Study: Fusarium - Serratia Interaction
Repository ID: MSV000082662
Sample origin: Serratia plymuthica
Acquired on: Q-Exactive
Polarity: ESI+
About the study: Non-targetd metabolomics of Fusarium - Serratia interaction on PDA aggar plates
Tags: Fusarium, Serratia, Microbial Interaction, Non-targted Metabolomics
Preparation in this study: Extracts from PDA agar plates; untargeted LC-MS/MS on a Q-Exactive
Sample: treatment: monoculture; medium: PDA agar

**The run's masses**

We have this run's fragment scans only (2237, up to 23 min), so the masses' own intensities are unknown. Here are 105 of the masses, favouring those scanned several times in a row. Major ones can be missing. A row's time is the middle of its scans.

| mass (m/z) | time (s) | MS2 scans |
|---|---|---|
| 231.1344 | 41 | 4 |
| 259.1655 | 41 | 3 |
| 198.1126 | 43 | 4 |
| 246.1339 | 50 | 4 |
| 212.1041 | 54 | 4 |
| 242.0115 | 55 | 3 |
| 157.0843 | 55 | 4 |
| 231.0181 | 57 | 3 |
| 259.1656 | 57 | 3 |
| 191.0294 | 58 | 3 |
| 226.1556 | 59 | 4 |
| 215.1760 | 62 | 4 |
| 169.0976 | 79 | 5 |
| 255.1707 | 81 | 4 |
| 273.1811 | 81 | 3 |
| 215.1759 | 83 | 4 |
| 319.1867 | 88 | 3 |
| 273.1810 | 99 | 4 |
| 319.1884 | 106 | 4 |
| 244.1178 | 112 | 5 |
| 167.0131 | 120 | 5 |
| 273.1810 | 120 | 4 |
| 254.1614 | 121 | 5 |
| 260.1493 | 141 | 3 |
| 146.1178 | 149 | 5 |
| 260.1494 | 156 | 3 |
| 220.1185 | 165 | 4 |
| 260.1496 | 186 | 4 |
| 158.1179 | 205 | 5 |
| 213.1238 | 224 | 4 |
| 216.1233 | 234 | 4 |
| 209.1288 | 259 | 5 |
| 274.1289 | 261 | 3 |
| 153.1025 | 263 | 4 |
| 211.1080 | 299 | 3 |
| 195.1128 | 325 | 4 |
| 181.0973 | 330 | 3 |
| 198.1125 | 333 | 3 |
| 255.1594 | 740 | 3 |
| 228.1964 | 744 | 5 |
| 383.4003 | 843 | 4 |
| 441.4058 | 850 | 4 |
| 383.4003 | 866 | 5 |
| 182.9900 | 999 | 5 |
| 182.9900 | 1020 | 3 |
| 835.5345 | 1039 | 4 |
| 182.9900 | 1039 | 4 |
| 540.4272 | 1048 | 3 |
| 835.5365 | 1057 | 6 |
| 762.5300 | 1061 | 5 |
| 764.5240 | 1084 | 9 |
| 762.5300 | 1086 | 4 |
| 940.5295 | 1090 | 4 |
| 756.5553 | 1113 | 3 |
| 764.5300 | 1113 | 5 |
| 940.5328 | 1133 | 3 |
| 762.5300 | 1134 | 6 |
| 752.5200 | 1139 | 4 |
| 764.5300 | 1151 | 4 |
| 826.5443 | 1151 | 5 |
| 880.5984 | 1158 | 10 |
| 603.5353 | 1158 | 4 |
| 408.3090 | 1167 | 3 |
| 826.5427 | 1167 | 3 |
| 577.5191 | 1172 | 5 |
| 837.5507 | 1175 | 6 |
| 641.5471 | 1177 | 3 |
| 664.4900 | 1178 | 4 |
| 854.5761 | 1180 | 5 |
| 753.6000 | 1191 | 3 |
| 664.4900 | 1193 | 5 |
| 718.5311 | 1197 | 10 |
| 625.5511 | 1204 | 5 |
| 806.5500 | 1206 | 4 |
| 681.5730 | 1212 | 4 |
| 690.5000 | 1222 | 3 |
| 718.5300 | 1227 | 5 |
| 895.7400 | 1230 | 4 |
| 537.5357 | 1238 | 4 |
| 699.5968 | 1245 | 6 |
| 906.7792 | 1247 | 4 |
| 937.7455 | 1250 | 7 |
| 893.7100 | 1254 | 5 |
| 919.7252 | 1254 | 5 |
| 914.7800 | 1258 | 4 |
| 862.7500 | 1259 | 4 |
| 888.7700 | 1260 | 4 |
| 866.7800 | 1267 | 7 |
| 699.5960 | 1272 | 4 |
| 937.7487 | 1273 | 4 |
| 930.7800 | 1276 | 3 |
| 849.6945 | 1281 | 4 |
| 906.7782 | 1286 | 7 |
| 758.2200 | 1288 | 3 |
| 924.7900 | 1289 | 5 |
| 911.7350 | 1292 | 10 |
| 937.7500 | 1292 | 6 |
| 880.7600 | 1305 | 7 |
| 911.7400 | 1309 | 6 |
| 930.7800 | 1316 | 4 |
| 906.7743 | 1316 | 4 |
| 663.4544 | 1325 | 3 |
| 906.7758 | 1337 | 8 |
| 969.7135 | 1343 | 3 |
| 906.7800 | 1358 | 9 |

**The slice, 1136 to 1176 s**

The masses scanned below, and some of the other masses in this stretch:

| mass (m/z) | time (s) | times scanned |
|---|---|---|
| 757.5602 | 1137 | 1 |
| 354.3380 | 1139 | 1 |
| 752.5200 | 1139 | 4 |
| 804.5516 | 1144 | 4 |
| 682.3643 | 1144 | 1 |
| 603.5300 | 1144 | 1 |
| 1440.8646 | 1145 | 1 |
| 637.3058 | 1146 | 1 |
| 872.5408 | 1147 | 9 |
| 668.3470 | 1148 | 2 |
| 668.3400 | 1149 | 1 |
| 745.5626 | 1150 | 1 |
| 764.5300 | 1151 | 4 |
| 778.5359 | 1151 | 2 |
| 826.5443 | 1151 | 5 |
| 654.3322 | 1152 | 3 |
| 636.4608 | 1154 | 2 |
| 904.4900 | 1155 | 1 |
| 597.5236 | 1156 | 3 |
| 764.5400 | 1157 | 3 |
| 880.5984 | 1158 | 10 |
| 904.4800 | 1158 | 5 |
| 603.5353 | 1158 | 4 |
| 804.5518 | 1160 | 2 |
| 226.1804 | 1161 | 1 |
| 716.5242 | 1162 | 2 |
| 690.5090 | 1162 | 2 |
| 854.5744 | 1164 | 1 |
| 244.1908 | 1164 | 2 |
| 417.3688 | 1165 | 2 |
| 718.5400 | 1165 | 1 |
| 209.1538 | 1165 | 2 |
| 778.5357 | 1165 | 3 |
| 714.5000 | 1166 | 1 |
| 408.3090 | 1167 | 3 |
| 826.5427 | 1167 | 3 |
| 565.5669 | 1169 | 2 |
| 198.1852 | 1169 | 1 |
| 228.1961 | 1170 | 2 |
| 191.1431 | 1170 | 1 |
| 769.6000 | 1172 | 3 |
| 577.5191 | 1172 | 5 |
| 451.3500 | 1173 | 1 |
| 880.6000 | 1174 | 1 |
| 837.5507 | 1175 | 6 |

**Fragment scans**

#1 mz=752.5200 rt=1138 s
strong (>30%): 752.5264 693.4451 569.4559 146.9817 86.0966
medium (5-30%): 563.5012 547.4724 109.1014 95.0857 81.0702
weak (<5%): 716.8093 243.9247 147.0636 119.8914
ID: Ion C40H76NNaO8P+, likely [M+Na]+ of C40H76NO8P; structure open.
Assigned peaks: 752.5264: C40H76NNaO8P+ precursor; 693.4451: C37H67NaO8P+ loss of C3H9N; 146.9817: C2H5NaO4P+; 109.1014: C8H13+; 95.0857: C7H11+; 86.0966: C5H12N+; 81.0702: C6H9+

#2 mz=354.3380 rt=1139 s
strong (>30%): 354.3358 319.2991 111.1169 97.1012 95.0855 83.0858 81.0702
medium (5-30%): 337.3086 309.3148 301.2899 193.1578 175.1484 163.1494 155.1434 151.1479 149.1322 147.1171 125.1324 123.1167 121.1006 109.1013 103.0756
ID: Composition C22H44NO2+; not identified further. This scan alone may not settle the call.
Assigned peaks: 354.3358: C22H44NO2+ precursor; 337.3086: C22H41O2+ loss of NH3; 319.2991: C22H39O+ loss of H2O + NH3; 309.3148: C21H41O+ loss of CH3NO; 301.2899: C22H37+ loss of 2 H2O + NH3; 193.1578: C13H21O+; 175.1484: C13H19+; 155.1434: C10H19O+ loss of C12H25NO; 151.1479: C11H19+; 149.1322: C11H17+; 147.1171: C11H15+; 125.1324: C9H17+; 123.1167: C9H15+; 121.1006: C9H13+; 111.1169: C8H15+; 109.1013: C8H13+; 103.0756: C5H11O2+; 97.1012: C7H13+; 95.0855: C7H11+; 83.0858: C6H11+; 81.0702: C6H9+

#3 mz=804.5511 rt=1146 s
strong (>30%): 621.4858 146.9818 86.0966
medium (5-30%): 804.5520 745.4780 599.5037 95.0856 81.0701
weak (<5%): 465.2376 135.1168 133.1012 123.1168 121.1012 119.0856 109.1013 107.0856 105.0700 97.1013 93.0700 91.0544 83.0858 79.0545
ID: Composition C44H80NNaO8P+; not identified further. Class: Glycerophospholipids.
Assigned peaks: 804.5520: C44H80NNaO8P+ precursor; 745.4780: C41H71NaO8P+ loss of C3H9N; 146.9818: C2H5NaO4P+; 109.1013: C8H13+; 95.0856: C7H11+; 93.0700: C7H9+; 86.0966: C5H12N+; 81.0701: C6H9+

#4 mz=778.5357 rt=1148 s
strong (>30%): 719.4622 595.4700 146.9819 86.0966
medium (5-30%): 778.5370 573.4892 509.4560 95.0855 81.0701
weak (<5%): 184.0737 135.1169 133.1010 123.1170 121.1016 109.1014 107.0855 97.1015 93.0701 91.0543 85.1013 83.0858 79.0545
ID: Ion C42H78NNaO8P+, likely [M+Na]+ of C42H78NO8P; structure open. Class: Glycerophospholipids.
Assigned peaks: 778.5370: C42H78NNaO8P+ precursor; 719.4622: C39H69NaO8P+ loss of C3H9N; 146.9819: C2H5NaO4P+; 109.1014: C8H13+; 95.0855: C7H11+; 93.0701: C7H9+; 86.0966: C5H12N+; 81.0701: C6H9+

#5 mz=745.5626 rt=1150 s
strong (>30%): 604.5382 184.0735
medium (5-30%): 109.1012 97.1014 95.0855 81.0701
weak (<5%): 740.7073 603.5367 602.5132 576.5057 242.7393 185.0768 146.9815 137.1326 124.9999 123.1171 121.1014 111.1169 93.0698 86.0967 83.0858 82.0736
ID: By mass alone: 109.1012 C8H13+, 97.1014 C7H13+, 95.0855 C7H11+, 81.0701 C6H9+. Formula: undetermined. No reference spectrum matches.

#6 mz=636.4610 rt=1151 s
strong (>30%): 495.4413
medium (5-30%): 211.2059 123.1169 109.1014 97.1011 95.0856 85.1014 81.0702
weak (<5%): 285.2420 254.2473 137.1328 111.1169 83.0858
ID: Fragments are those of a phosphatidylethanolamine. Mass fits PE 28:0, C33H66NO8P, as [M+H]+.
Assigned peaks: 495.4413: C31H59O4+ loss of C2H8NO4P; 211.2059: C14H27O+; 123.1169: C9H15+; 111.1169: C8H15+; 109.1014: C8H13+; 97.1011: C7H13+; 95.0856: C7H11+; 85.1014: C6H13+; 81.0702: C6H9+

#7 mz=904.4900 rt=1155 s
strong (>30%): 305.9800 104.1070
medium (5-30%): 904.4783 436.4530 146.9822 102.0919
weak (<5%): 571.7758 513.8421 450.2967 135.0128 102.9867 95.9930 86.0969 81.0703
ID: By mass alone: 104.1070 C5H14NO+, 102.0919 C5H12NO+. Commonly read as 104.1070 (choline), though other structures fit. Formula: undetermined. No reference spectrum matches.

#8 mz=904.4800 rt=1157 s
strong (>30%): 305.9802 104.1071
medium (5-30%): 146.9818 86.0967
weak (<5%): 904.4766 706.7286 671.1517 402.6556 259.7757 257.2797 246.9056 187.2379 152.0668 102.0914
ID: By mass alone: 104.1071 C5H14NO+, 86.0967 C5H12N+. Commonly read as 104.1071 (choline), though other structures fit. Formula: undetermined. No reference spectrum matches.

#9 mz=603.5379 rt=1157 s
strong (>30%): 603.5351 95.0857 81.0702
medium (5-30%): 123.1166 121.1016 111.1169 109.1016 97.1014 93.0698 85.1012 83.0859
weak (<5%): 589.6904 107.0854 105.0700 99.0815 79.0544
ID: Ion C39H71O4+, likely [M+H-H2O]+ of C39H72O5; structure open.
Assigned peaks: 603.5351: C39H71O4+ precursor; 123.1166: C9H15+; 121.1016: C9H13+; 111.1169: C8H15+; 109.1016: C8H13+; 107.0854: C8H11+; 105.0700: C8H9+; 99.0815: C6H11O+; 97.1014: C7H13+; 95.0857: C7H11+; 93.0698: C7H9+; 85.1012: C6H13+; 83.0859: C6H11+; 81.0702: C6H9+; 79.0544: C6H7+

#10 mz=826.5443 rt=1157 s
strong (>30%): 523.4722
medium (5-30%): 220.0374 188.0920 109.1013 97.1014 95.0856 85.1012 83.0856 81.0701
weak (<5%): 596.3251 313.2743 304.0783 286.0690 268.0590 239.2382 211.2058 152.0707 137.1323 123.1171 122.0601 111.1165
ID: [M+NH4]+ of C41H77O13P; a weak lead is CCCCCCCCCCCCCC(=O)OCC(COP(=O)(O)OCC(COC(=O)CCO)OC(=O)CCC)OC(=O)CCCCCCCCCCCCC or something close to it. This scan alone may not settle the call.
Assigned peaks: 523.4722: C33H63O4+; 220.0374: C7H11NO5P+; 211.2058: C14H27O+; 188.0920: C8H14NO4+; 123.1171: C9H15+; 109.1013: C8H13+; 97.1014: C7H13+; 95.0856: C7H11+; 85.1012: C6H13+; 83.0856: C6H11+; 81.0701: C6H9+

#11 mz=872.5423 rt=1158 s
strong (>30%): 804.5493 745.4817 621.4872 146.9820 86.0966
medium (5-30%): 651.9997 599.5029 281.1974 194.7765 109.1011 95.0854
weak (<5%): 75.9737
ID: By mass alone: 109.1011 C8H13+, 95.0854 C7H11+, 86.0966 C5H12N+. Commonly read as 86.0966 (leucine or isoleucine immonium), though other structures fit. Formula: undetermined. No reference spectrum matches.

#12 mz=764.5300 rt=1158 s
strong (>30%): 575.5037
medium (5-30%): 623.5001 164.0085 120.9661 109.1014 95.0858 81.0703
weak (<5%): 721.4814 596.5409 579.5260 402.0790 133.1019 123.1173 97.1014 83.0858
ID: Tentative composition C40H77NO10P+. What was isolated is the M+2 isotope of that ion.

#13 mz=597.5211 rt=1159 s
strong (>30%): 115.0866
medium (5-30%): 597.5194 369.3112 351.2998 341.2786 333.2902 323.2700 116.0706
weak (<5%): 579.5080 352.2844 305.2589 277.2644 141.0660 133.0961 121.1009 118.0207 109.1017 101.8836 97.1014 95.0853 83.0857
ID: Ion C35H69N2O5+, likely [M+H]+ of C35H68N2O5; structure open.
Assigned peaks: 597.5194: C35H69N2O5+ precursor; 369.3112: C21H41N2O3+; 351.2998: C21H39N2O2+; 341.2786: C19H37N2O3+; 323.2700: C19H35N2O2+; 116.0706: C5H10NO2+; 115.0866: C5H11N2O+
Ranked candidates for C35H68N2O5 [M+H]+: CCCCCCCCCCCCCC(=O)OC(CCCCCCCCCCCCC)CC(=O)NC(CCCN)C(=O)O (in silico) 16%; something else 84%

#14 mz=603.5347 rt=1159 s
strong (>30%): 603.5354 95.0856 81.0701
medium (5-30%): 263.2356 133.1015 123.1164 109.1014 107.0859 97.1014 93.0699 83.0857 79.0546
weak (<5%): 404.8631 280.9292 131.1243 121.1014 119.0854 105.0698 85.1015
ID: Ion C39H71O4+, likely [M+H-H2O]+ of C39H72O5; structure open.
Assigned peaks: 603.5354: C39H71O4+ precursor; 263.2356: C18H31O+; 133.1015: C10H13+; 123.1164: C9H15+; 121.1014: C9H13+; 119.0854: C9H11+; 109.1014: C8H13+; 107.0859: C8H11+; 105.0698: C8H9+; 97.1014: C7H13+; 95.0856: C7H11+; 93.0699: C7H9+; 85.1015: C6H13+; 83.0857: C6H11+; 81.0701: C6H9+; 79.0546: C6H7+

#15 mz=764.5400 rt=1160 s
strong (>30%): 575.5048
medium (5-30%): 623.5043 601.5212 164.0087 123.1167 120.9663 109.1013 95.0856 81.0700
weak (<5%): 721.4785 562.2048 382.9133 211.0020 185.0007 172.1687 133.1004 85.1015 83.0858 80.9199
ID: Lipid: PG 34:2 (C40H75O10P, [M+NH4]+).
Assigned peaks: 601.5212: C39H69O4+; 575.5048: C37H67O4+; 123.1167: C9H15+; 109.1013: C8H13+; 95.0856: C7H11+; 85.1015: C6H13+; 83.0858: C6H11+; 81.0700: C6H9+

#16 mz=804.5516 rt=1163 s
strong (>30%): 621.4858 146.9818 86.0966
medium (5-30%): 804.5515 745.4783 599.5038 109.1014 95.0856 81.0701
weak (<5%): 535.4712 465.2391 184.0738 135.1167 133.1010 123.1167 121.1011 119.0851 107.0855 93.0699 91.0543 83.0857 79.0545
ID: Tentatively the lipid PC 36:4 (C44H80NO8P, [M+Na]+).
Assigned peaks: 804.5515: C44H80NNaO8P+ precursor; 745.4783: C41H71NaO8P+ loss of C3H9N; 146.9818: C2H5NaO4P+; 109.1014: C8H13+; 95.0856: C7H11+; 93.0699: C7H9+; 86.0966: C5H12N+; 81.0701: C6H9+

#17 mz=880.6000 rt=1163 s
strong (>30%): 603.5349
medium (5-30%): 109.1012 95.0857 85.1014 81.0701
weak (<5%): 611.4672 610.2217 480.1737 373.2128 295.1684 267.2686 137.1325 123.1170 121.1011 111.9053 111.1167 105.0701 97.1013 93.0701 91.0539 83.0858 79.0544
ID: By mass alone: 109.1012 C8H13+, 95.0857 C7H11+, 85.1014 C6H13+, 81.0701 C6H9+. Formula: undetermined. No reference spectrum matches.

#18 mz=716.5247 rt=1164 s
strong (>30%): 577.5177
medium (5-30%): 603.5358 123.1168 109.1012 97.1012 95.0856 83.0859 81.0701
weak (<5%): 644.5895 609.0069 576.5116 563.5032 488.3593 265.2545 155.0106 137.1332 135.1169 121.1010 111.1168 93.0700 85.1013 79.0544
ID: Probably PA 36:3, C39H71O8P, as [M+NH4]+.
Assigned peaks: 577.5177: C37H69O4+ loss of C2H6NO4P; 265.2545: C18H33O+; 135.1169: C10H15+; 123.1168: C9H15+; 109.1012: C8H13+; 97.1012: C7H13+; 95.0856: C7H11+; 85.1013: C6H13+; 83.0859: C6H11+; 81.0701: C6H9+

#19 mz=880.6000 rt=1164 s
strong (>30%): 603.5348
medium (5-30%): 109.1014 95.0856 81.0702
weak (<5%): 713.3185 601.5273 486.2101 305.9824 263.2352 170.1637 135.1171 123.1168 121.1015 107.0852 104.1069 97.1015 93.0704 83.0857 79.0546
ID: By mass alone: 109.1014 C8H13+, 95.0856 C7H11+, 81.0702 C6H9+. Formula: undetermined. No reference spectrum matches.

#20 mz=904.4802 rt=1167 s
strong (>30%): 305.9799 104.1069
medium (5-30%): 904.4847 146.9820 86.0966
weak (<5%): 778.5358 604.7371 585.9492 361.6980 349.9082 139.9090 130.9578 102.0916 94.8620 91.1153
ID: By mass alone: 104.1069 C5H14NO+, 86.0966 C5H12N+. Commonly read as 104.1069 (choline), 86.0966 (leucine or isoleucine immonium), though other structures fit. Formula: undetermined. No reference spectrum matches.

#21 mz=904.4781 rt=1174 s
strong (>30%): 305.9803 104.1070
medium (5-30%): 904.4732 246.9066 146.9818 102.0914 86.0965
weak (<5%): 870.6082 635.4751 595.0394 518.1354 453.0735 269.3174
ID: By mass alone: 104.1070 C5H14NO+, 86.0965 C5H12N+. Commonly read as 104.1070 (choline), though other structures fit. Formula: undetermined. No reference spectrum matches.

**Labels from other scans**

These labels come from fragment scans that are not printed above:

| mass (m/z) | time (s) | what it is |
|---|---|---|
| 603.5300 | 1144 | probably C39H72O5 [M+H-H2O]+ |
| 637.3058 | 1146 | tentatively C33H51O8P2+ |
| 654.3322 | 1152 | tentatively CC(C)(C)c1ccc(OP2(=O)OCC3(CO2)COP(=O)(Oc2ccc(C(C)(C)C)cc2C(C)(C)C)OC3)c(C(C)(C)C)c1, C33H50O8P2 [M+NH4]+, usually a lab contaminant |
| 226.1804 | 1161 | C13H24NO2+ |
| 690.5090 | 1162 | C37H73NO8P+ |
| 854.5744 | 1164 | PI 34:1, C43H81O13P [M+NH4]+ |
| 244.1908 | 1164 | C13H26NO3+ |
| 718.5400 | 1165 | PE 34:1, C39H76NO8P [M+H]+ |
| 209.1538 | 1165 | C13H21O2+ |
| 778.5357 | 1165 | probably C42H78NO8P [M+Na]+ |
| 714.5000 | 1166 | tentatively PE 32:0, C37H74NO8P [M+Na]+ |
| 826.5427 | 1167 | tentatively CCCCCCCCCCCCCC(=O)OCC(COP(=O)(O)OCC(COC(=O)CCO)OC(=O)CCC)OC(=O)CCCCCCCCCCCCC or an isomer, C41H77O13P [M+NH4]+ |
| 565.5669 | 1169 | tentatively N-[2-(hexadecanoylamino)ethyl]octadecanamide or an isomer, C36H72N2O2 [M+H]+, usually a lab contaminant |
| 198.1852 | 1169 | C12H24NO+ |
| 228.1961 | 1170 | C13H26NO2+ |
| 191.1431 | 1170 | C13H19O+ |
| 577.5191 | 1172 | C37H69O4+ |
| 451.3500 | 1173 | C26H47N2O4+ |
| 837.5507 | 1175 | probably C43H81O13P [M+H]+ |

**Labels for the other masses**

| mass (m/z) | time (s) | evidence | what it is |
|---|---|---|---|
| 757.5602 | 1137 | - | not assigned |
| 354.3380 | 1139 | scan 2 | probably C22H44NO2+ |
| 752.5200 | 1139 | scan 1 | probably C40H76NO8P [M+Na]+ |
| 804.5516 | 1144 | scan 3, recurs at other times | C44H80NNaO8P+ (perhaps background, or a peak's tail) |
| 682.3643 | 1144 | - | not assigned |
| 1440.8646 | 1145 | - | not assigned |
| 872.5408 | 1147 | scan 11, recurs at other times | not assigned (perhaps background, or a peak's tail) |
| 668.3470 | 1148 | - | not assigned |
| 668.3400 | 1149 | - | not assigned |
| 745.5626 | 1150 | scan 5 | not assigned |
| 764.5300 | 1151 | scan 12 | perhaps an isotope peak of C40H77NO10P+ |
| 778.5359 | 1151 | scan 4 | probably C42H78NO8P [M+Na]+ |
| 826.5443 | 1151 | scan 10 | tentatively CCCCCCCCCCCCCC(=O)OCC(COP(=O)(O)OCC(COC(=O)CCO)OC(=O)CCC)OC(=O)CCCCCCCCCCCCC or an isomer, C41H77O13P [M+NH4]+ |
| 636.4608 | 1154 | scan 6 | PE 28:0, C33H66NO8P [M+H]+ |
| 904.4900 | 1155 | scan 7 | not assigned |
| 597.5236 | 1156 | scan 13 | probably C35H68N2O5 [M+H]+ |
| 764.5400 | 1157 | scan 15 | PG 34:2 or its isomer BMP, C40H75O10P [M+NH4]+ |
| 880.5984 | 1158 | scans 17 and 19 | not assigned |
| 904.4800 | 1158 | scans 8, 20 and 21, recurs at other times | not assigned (perhaps background, or a peak's tail) |
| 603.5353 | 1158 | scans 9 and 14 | probably C39H72O5 [M+H-H2O]+ |
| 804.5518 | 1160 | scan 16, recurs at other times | tentatively PC 36:4, C44H80NO8P [M+Na]+ (perhaps background, or a peak's tail) |
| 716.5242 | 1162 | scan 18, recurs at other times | likely PA 36:3, C39H71O8P [M+NH4]+ (perhaps background, or a peak's tail) |
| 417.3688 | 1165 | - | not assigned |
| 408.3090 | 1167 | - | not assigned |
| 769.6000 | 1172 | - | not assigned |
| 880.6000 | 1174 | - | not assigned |